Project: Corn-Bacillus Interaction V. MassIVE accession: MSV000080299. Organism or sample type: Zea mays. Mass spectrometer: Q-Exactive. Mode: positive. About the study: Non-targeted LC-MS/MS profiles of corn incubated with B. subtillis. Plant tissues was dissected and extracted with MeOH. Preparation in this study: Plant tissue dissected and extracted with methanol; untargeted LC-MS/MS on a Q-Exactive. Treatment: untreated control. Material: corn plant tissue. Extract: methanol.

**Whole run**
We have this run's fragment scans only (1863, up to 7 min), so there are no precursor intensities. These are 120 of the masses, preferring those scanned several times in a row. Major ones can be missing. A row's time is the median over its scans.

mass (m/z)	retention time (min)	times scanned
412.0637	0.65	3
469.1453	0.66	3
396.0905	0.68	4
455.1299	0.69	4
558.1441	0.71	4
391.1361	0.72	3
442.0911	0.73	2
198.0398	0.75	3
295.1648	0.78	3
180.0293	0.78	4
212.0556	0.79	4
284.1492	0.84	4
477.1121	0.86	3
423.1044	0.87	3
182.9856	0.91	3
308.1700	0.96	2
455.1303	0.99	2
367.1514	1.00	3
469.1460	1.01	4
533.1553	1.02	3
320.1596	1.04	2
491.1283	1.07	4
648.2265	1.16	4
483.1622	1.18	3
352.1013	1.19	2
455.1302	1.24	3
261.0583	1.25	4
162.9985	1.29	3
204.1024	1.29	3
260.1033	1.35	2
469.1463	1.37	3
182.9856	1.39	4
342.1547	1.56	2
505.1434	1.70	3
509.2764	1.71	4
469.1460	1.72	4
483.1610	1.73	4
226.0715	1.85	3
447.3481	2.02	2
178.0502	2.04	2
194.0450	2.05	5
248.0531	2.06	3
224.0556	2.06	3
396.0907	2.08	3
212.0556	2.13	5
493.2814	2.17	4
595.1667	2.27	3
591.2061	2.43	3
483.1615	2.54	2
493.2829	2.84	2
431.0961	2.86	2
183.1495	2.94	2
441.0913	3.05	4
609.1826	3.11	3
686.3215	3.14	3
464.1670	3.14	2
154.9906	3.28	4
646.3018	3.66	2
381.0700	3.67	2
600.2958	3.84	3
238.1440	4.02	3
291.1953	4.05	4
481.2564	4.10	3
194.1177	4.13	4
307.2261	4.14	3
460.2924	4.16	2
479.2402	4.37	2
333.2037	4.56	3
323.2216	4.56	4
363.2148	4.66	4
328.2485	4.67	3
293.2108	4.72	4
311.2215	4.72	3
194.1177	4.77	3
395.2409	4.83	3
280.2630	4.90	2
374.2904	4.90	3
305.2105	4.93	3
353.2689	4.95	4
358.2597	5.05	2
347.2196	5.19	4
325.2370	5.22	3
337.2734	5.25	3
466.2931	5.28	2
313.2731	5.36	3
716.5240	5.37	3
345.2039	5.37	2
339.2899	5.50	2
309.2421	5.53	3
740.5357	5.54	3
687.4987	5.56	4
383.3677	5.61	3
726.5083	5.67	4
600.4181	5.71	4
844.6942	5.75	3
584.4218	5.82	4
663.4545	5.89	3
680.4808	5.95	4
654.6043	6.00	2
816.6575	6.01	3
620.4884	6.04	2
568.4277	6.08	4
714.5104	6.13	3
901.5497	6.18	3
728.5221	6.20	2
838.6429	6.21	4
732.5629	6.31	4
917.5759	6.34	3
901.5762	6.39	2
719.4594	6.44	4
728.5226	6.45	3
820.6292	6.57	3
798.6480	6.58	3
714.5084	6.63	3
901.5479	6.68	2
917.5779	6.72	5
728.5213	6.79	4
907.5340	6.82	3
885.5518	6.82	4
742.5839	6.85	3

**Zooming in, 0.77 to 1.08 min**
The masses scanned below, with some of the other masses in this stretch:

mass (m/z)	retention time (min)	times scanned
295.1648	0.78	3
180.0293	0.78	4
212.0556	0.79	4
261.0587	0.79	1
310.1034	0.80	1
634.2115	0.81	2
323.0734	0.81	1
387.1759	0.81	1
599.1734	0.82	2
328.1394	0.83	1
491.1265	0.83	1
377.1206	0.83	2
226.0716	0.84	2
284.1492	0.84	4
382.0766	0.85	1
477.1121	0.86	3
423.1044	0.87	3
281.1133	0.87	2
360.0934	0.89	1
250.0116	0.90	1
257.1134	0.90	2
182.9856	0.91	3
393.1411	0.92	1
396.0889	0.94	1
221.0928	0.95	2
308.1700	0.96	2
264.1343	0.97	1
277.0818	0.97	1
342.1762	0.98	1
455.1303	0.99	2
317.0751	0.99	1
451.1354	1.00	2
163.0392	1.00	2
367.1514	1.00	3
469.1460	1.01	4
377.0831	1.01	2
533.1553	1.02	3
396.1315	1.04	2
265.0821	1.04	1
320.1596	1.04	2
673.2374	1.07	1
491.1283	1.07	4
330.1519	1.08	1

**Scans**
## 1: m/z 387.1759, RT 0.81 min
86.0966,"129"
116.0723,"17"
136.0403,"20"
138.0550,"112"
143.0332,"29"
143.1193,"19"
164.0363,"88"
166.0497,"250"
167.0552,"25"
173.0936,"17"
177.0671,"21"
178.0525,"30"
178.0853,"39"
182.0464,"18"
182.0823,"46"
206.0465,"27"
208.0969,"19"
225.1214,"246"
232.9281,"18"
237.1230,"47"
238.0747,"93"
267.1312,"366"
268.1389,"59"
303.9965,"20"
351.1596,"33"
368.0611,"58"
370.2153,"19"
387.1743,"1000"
Low-mass fragments fit 138.0550 C7H8NO2+, 86.0966 C5H12N+.

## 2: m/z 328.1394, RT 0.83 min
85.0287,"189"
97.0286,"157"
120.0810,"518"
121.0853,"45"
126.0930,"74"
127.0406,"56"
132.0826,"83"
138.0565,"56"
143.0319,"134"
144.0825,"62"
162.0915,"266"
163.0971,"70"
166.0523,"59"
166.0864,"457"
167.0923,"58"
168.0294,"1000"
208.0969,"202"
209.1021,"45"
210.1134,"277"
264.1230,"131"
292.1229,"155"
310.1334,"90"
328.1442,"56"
Ion C15H22NO7+, likely [M+H]+ of C15H21NO7; structure open. Confidence 0.86.
Peaks: 85.0287 C4H5O2+; 97.0286 C5H5O2+; 120.0810 C8H10N+; 162.0915 C10H12NO+; 166.0864 C9H12NO2+; 168.0294 C7H6NO4+; 208.0969 C11H14NO3+; 210.1134 C11H16NO3+; 264.1230 C14H18NO4+

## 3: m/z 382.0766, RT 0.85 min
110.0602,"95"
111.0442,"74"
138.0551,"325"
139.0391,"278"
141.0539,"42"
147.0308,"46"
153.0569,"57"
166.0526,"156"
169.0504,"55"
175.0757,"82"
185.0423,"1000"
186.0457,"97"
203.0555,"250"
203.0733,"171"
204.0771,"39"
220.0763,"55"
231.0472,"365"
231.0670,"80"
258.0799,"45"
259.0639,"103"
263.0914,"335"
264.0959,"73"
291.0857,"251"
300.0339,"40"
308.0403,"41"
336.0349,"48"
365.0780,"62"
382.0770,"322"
Best ion formula, uncertain: C14H17NNaO10+. Another ion of the same compound would help confirm this. Confidence 0.67.
Peaks: 110.0602 C6H8NO+; 111.0442 C6H7O2+; 138.0551 C7H8NO2+; 139.0391 C7H7O3+; 141.0539 C7H9O3+; 169.0504 C8H9O4+; 175.0757 C11H11O2+; 185.0423 C6H10NaO5+; 203.0555 C8H11O6+; 231.0472 C7H12NaO7+; 308.0403 C13H10NO8+; 382.0770 C14H17NNaO10+ (precursor)

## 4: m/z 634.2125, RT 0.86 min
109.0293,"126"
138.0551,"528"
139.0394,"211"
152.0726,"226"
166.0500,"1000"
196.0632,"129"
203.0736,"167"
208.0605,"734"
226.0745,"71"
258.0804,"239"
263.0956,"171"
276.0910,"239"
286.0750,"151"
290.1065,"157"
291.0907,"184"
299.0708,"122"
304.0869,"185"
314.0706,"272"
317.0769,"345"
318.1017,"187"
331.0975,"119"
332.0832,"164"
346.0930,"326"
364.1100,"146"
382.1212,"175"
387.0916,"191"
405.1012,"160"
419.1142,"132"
Low-mass fragments fit 139.0394 C7H7O3+, 138.0551 C7H8NO2+, 109.0293 C6H5O2+.

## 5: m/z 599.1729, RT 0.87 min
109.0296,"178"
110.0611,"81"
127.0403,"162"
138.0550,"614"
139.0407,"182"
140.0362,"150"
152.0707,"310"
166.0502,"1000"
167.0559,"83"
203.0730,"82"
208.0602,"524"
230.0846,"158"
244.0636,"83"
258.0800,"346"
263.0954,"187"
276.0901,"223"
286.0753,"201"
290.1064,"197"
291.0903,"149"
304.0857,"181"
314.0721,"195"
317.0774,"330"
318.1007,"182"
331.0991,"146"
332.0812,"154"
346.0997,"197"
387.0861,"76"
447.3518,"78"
Best ion formula, uncertain: C23H32N2NaO15+. Another ion of the same compound would help confirm this. Confidence 0.68.
Peaks: 110.0611 C6H8NO+; 138.0550 C7H8NO2+; 152.0707 C8H10NO2+; 166.0502 C8H8NO3+; 208.0602 C10H10NO4+; 230.0846 C16H10N2+•; 258.0800 C17H10N2O+•; 263.0954 C17H13NO2+•; 314.0721 C9H16NO11+; 332.0812 C9H18NO12+; 346.0997 C10H20NO12+; 387.0861 C9H20N2NaO13+

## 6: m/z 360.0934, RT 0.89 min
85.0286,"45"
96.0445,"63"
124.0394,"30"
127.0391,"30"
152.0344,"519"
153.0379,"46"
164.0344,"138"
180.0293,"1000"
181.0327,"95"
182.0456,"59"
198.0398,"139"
Tentatively TRIBOA-glucoside, O=C1C(OC2OC(CO)C(O)C(O)C2O)Oc2cc(O)ccc2N1O or a related isomer (C14H17NO10, [M+H]+). Confidence 0.54.
Peaks: 85.0286 C4H5O2+; 96.0445 C5H6NO+; 152.0344 C7H6NO3+; 164.0344 C8H6NO3+; 180.0293 C8H6NO4+; 182.0456 C8H8NO4+; 198.0398 C8H8NO5+

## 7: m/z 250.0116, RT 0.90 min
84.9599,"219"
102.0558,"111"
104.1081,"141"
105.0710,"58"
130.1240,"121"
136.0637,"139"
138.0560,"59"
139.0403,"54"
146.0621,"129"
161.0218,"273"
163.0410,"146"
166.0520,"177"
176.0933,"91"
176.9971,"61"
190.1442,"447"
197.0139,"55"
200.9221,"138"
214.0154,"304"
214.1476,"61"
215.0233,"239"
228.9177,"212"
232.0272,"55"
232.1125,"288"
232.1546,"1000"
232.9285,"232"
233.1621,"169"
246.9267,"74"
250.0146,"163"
Best ion formula, uncertain: C9H9KNO5+. Another ion of the same compound would help confirm this. Some main peaks are unassigned, so the spectrum may be mixed.

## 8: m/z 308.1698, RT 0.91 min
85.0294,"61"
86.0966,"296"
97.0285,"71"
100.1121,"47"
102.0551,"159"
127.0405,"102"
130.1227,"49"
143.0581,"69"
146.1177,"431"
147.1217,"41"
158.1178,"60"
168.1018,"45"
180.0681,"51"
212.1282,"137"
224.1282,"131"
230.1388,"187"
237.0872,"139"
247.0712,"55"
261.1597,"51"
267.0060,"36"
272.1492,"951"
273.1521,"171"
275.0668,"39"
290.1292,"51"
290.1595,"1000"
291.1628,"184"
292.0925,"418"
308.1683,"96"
Ion C13H26NO7+, likely [M+H]+ of C13H25NO7; structure open. Confidence 0.84. Likely class: Carboxylic acids and derivatives. This scan alone may not settle the call.
Peaks: 85.0294 C4H5O2+; 86.0966 C5H12N+; 97.0285 C5H5O2+; 100.1121 C6H14N+; 102.0551 C4H8NO2+; 130.1227 C7H16NO+; 146.1177 C7H16NO2+; 158.1178 C8H16NO2+; 168.1018 C9H14NO2+; 212.1282 C11H18NO3+; 224.1282 C12H18NO3+; 230.1388 C11H20NO4+; 272.1492 C13H22NO5+; 290.1595 C13H24NO6+; 308.1683 C13H26NO7+ (precursor)

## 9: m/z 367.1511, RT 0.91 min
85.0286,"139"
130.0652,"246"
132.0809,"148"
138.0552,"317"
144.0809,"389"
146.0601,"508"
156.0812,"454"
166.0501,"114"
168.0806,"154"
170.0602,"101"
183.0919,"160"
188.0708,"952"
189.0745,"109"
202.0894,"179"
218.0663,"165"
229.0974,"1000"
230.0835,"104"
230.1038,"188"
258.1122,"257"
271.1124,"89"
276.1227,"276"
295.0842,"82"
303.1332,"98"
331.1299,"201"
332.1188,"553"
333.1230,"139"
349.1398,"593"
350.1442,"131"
[M+H]+ of C17H22N2O7; probably 1-beta-D-Glucopyranosyl-L-tryptophan, NC(Cc1cn(C2OC(CO)C(O)C(O)C2O)c2ccccc12)C(=O)O or a near isomer. Confidence 0.84.
Peaks: 85.0286 C4H5O2+; 130.0652 C9H8N+; 132.0809 C9H10N+; 138.0552 C7H8NO2+; 144.0809 C10H10N+; 146.0601 C9H8NO+; 156.0812 C11H10N+; 166.0501 C8H8NO3+; 168.0806 C12H10N+; 170.0602 C11H8NO+; 183.0919 C12H11N2+; 188.0708 C11H10NO2+; 218.0663 C8H12NO6+; 229.0974 C13H13N2O2+; 230.0835 C16H10N2+•; 258.1122 C15H16NO3+; 276.1227 C15H18NO4+; 303.1332 C16H19N2O4+; 331.1299 C17H19N2O5+; 349.1398 C17H21N2O6+

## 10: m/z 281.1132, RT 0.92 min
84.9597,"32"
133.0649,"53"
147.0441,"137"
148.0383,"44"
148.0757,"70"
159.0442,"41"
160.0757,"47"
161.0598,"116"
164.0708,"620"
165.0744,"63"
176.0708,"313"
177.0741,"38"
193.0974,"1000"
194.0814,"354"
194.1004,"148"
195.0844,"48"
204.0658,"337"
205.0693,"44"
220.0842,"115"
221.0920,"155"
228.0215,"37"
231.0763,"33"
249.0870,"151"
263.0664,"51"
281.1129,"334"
Best ion formula, uncertain: C13H17N2O5+. Confidence 0.61.
Peaks: 133.0649 C9H9O+; 147.0441 C9H7O2+; 148.0757 C9H10NO+; 159.0442 C10H7O2+; 160.0757 C10H10NO+; 161.0598 C10H9O2+; 164.0708 C9H10NO2+; 176.0708 C10H10NO2+; 193.0974 C10H13N2O2+; 194.0814 C10H12NO3+; 204.0658 C11H10NO3+; 220.0842 C11H12N2O3+•; 221.0920 C11H13N2O3+; 249.0870 C12H13N2O4+; 281.1129 C13H17N2O5+ (precursor)

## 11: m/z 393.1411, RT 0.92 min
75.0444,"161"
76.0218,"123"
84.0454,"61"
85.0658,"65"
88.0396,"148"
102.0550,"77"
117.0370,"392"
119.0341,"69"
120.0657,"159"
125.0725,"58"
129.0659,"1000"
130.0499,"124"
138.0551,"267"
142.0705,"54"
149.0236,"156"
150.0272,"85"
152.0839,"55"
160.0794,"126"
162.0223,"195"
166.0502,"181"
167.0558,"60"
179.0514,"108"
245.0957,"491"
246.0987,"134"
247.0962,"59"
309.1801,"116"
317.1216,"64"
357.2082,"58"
Low-mass fragments fit 138.0551 C7H8NO2+, 130.0499 C5H8NO3+, 129.0659 C5H9N2O2+, 120.0657 C4H10NO3+, 102.0550 C4H8NO2+, 88.0396 C3H6NO2+, 75.0444 C3H7O2+.

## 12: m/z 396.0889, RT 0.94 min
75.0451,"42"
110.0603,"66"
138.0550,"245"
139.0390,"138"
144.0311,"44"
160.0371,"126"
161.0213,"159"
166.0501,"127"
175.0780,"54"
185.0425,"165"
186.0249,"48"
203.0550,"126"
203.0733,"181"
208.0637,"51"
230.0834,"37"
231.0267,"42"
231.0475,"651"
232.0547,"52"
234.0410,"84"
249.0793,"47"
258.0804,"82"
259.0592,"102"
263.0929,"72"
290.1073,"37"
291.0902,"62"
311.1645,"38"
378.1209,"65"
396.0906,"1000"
Tentatively DIMBOA + O-Hex, COc1ccc2c(c1)OC(OC1OC(CO)C(O)C(O)C1O)C(=O)N2O or a related isomer (C15H19NO10, [M+Na]+). Confidence 0.64.
Peaks: 110.0603 C6H8NO+; 138.0550 C7H8NO2+; 139.0390 C7H7O3+; 160.0371 C7H7NNaO2+; 161.0213 C7H6NaO3+; 166.0501 C8H8NO3+; 185.0425 C6H10NaO5+; 186.0249 C3H8NO8+; 203.0550 C8H11O6+; 203.0733 C15H9N+•; 231.0267 C10H8NaO5+; 231.0475 C7H12NaO7+; 234.0410 C11H8NO5+; 259.0592 C14H11O5+; 396.0906 C15H19NNaO10+ (precursor)

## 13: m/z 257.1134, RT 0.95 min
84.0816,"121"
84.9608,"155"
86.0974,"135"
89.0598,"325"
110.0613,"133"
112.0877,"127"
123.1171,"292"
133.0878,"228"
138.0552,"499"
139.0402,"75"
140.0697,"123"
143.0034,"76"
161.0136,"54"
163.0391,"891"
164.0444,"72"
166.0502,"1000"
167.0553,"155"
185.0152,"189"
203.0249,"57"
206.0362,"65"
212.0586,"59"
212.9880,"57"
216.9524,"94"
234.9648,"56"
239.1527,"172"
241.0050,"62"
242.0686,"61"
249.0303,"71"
Best ion formula, uncertain: C11H17N2O5+. This scan alone may not settle the call. Confidence 0.75.
Peaks: 84.0816 C5H10N+; 86.0974 C5H12N+; 89.0598 C4H9O2+; 123.1171 C9H15+; 133.0878 C9H11N+•; 138.0552 C7H8NO2+; 163.0391 C9H7O3+; 166.0502 C8H8NO3+

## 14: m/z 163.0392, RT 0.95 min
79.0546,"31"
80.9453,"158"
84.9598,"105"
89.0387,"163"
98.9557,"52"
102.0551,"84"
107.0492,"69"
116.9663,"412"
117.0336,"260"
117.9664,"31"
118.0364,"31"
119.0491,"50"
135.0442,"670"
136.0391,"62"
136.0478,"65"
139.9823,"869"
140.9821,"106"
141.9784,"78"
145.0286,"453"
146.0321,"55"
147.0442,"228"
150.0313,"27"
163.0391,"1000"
Best ion formula, uncertain: C9H7O3+.

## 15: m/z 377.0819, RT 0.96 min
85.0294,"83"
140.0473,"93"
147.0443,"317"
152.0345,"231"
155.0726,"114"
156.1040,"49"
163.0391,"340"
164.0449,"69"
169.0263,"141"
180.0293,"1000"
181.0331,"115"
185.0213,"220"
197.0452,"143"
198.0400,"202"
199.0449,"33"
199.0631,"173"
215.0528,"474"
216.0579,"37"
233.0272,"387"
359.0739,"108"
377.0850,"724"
Best ion formula, uncertain: C16H18NaO9+. Confidence 0.83.
Peaks: 85.0294 C4H5O2+; 147.0443 C9H7O2+; 163.0391 C9H7O3+; 169.0263 C9H6NaO2+; 185.0213 C9H6NaO3+; 197.0452 C9H9O5+; 215.0528 C7H12NaO6+; 233.0272 C6H10NaO8+; 359.0739 C16H16NaO8+; 377.0850 C16H18NaO9+ (precursor)

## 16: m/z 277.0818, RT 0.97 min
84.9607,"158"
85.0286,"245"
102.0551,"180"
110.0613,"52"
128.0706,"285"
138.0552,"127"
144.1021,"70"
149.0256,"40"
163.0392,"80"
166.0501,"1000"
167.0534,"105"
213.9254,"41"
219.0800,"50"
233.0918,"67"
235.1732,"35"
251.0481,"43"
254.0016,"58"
Tentative formulas, best first: C13H13N2O5+ 0.96. The first would be C13H12N2O5 as [M+H]+. If C13H13N2O5+: peaks explained: 233.0918 C12H13N2O3+, 166.0501 C8H8NO3+, 163.0392 C9H7O3+, 138.0552 C7H8NO2+, 102.0551 C4H8NO2+, 85.0286 C4H5O2+.

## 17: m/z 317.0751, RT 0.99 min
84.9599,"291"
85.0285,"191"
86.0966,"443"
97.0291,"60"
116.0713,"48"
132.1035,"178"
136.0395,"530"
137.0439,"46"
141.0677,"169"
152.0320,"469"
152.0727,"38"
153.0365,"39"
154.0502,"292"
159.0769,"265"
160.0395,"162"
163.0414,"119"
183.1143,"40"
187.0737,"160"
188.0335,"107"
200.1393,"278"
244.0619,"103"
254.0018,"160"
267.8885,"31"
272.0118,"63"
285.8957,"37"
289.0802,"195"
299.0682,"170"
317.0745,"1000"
Losses from the precursor: CO to 289.0802, C5H7NO3 to 188.0335. Low-mass fragments fit 159.0769 C6H11N2O3+, 154.0502 C7H8NO3+, 116.0713 C5H10NO2+, 97.0291 C5H5O2+, 86.0966 C5H12N+, 85.0285 C4H5O2+. Tentative formulas, best first: C13H14N2NaO6+ 0.12; C8H18N2O9P+ 0.08.

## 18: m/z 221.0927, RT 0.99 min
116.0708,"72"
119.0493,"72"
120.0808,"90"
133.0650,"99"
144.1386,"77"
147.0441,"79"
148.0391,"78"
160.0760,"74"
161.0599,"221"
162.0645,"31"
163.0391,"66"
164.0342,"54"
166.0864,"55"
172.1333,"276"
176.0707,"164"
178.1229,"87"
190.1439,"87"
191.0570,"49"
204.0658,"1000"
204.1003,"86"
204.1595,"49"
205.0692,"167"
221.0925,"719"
Best ion formula, uncertain: C11H13N2O3+. Confidence 0.78.
Peaks: 116.0708 C5H10NO2+; 119.0493 C8H7O+; 120.0808 C8H10N+; 133.0650 C9H9O+; 147.0441 C9H7O2+; 148.0391 C8H6NO2+; 160.0760 C10H10NO+; 161.0599 C10H9O2+; 163.0391 C9H7O3+; 164.0342 C8H6NO3+; 166.0864 C9H12NO2+; 176.0707 C10H10NO2+; 204.0658 C11H10NO3+; 221.0925 C11H13N2O3+ (precursor)
Candidates for C11H12N2O3 [M+H]+, with the chance of each: 5-hydroxy-l-tryptophan, NC(Cc1c[nH]c2ccc(O)cc12)C(=O)O (0.22); something else (0.78)

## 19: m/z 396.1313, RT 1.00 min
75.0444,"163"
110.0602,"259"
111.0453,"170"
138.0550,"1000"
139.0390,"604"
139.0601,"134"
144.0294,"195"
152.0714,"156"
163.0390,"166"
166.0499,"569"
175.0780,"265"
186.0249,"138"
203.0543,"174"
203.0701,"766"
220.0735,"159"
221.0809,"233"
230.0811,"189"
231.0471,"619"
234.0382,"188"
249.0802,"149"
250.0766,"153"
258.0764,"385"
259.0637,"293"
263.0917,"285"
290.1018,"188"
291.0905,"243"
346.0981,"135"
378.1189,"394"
Likely calcium adduct ion: CaC15H27NO7Na+. Confidence 0.64.

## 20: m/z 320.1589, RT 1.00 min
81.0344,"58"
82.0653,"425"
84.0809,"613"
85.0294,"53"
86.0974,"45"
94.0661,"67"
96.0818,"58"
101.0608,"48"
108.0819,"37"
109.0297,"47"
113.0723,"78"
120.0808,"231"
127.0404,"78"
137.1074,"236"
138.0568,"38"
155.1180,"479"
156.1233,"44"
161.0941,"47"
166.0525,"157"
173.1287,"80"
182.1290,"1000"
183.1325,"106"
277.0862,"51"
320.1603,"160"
Low-mass fragments fit 173.1287 C8H17N2O2+, 155.1180 C8H15N2O+, 137.1074 C8H13N2+, 120.0808 C8H10N+, 84.0809 C5H10N+, 82.0653 C5H8N+.

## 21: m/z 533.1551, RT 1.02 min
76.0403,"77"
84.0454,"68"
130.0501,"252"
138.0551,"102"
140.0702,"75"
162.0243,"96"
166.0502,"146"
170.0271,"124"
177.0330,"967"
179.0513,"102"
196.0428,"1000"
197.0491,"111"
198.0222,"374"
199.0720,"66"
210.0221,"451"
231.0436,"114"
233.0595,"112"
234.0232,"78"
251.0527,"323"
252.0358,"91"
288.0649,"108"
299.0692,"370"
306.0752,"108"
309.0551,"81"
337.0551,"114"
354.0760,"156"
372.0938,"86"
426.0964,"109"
Ion C20H29N4O11S+, likely [M+H]+ of C20H28N4O11S; structure open. Confidence 0.81. Likely class: Carboxylic acids and derivatives.
Peaks: 76.0403 C2H6NO2+; 84.0454 C4H6NO+; 130.0501 C5H8NO3+; 138.0551 C7H8NO2+; 140.0702 C7H10NO2+; 166.0502 C8H8NO3+; 170.0271 C7H8NO2S+; 179.0513 C8H9N3S+•; 196.0428 C9H10NO2S+; 198.0222 C8H8NO3S+; 199.0720 C8H11N2O4+; 210.0221 C9H8NO3S+; 251.0527 C16H11OS+; 252.0358 C7H10NO9+; 299.0692 C12H15N2O5S+; 309.0551 C13H13N2O5S+; 354.0760 C14H16N3O6S+; 372.0938 C15H18NO10+; 426.0964 C17H20N3O8S+

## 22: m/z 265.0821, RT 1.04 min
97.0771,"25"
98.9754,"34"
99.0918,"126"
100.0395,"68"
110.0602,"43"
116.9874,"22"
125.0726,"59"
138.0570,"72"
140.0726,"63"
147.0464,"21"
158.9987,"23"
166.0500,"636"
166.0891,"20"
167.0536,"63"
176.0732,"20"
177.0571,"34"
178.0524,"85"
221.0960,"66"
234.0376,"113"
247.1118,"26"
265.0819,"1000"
Ion C12H13N2O5+, likely [M+H]+ of C12H12N2O5; structure open. This scan alone may not settle the call. Confidence 0.82.
Peaks: 100.0395 C4H6NO2+; 110.0602 C6H8NO+; 166.0500 C8H8NO3+; 265.0819 C12H13N2O5+ (precursor)

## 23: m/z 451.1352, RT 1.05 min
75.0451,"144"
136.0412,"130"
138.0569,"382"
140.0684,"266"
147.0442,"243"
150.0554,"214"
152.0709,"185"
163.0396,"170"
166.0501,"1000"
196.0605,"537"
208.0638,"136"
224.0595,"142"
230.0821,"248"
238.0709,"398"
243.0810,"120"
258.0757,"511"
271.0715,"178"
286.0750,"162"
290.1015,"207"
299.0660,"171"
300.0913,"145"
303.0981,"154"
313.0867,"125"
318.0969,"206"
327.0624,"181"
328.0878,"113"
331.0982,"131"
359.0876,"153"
Losses from the precursor: C6H12O6 to 271.0715. Low-mass fragments fit 152.0709 C8H10NO2+.

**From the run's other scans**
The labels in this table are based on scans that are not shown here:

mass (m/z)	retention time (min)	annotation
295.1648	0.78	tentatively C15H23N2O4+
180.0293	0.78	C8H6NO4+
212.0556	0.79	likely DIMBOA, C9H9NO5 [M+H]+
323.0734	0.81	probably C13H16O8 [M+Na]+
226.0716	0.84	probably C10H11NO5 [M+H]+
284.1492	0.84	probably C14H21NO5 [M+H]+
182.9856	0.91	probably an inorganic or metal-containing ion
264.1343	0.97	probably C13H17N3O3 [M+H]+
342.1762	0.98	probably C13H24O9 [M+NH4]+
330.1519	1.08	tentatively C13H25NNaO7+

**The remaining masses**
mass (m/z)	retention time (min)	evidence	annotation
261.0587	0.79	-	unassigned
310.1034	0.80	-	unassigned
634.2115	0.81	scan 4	unassigned
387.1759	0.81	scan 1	unassigned
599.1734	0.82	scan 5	tentatively C23H32N2NaO15+
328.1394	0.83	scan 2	probably C15H21NO7 [M+H]+
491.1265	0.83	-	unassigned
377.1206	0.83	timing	probably [M+NH4]+ of the molecule that gives 360.0934 (tentatively TRIBOA-glucoside or an isomer)
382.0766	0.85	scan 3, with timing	probably [M+Na]+ of the molecule that gives 360.0934 (tentatively TRIBOA-glucoside or an isomer)
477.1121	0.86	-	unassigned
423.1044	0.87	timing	probably [2M+H]+ of the molecule that gives 212.0556 (likely DIMBOA)
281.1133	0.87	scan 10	tentatively C13H17N2O5+
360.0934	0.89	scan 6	tentatively TRIBOA-glucoside or an isomer, C14H17NO10 [M+H]+
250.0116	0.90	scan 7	tentatively C9H9KNO5+ (the spectrum may be mixed)
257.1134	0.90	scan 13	tentatively C11H17N2O5+
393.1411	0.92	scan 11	unassigned
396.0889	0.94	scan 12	tentatively DIMBOA + O-Hex or an isomer, C15H19NO10 [M+Na]+
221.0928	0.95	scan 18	tentatively C11H13N2O3+
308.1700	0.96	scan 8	probably C13H25NO7 [M+H]+
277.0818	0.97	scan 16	unassigned
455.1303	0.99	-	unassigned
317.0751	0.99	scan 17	unassigned
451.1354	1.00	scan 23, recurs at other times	unassigned (perhaps background, or a peak's tail)
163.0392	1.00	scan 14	tentatively C9H7O3+
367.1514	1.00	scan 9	likely 1-beta-D-Glucopyranosyl-L-tryptophan or an isomer, C17H22N2O7 [M+H]+
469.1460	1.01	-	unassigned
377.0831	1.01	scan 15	tentatively C16H18NaO9+
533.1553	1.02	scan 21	probably C20H28N4O11S [M+H]+
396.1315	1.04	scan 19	probably a calcium adduct ion
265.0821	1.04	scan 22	probably C12H12N2O5 [M+H]+
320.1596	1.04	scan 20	unassigned
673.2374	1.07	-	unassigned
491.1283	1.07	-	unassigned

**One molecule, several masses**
- At 0.79 min, 2 masses probably come from one molecule, likely DIMBOA (C9H9NO5): 212.0556 [M+H]+ and 423.1044 [2M+H]+.
- At 0.89 min, 3 masses probably come from one molecule, tentatively TRIBOA-glucoside or an isomer (C14H17NO10): 360.0934 [M+H]+, 382.0766 [M+Na]+ and 377.1206 [M+NH4]+.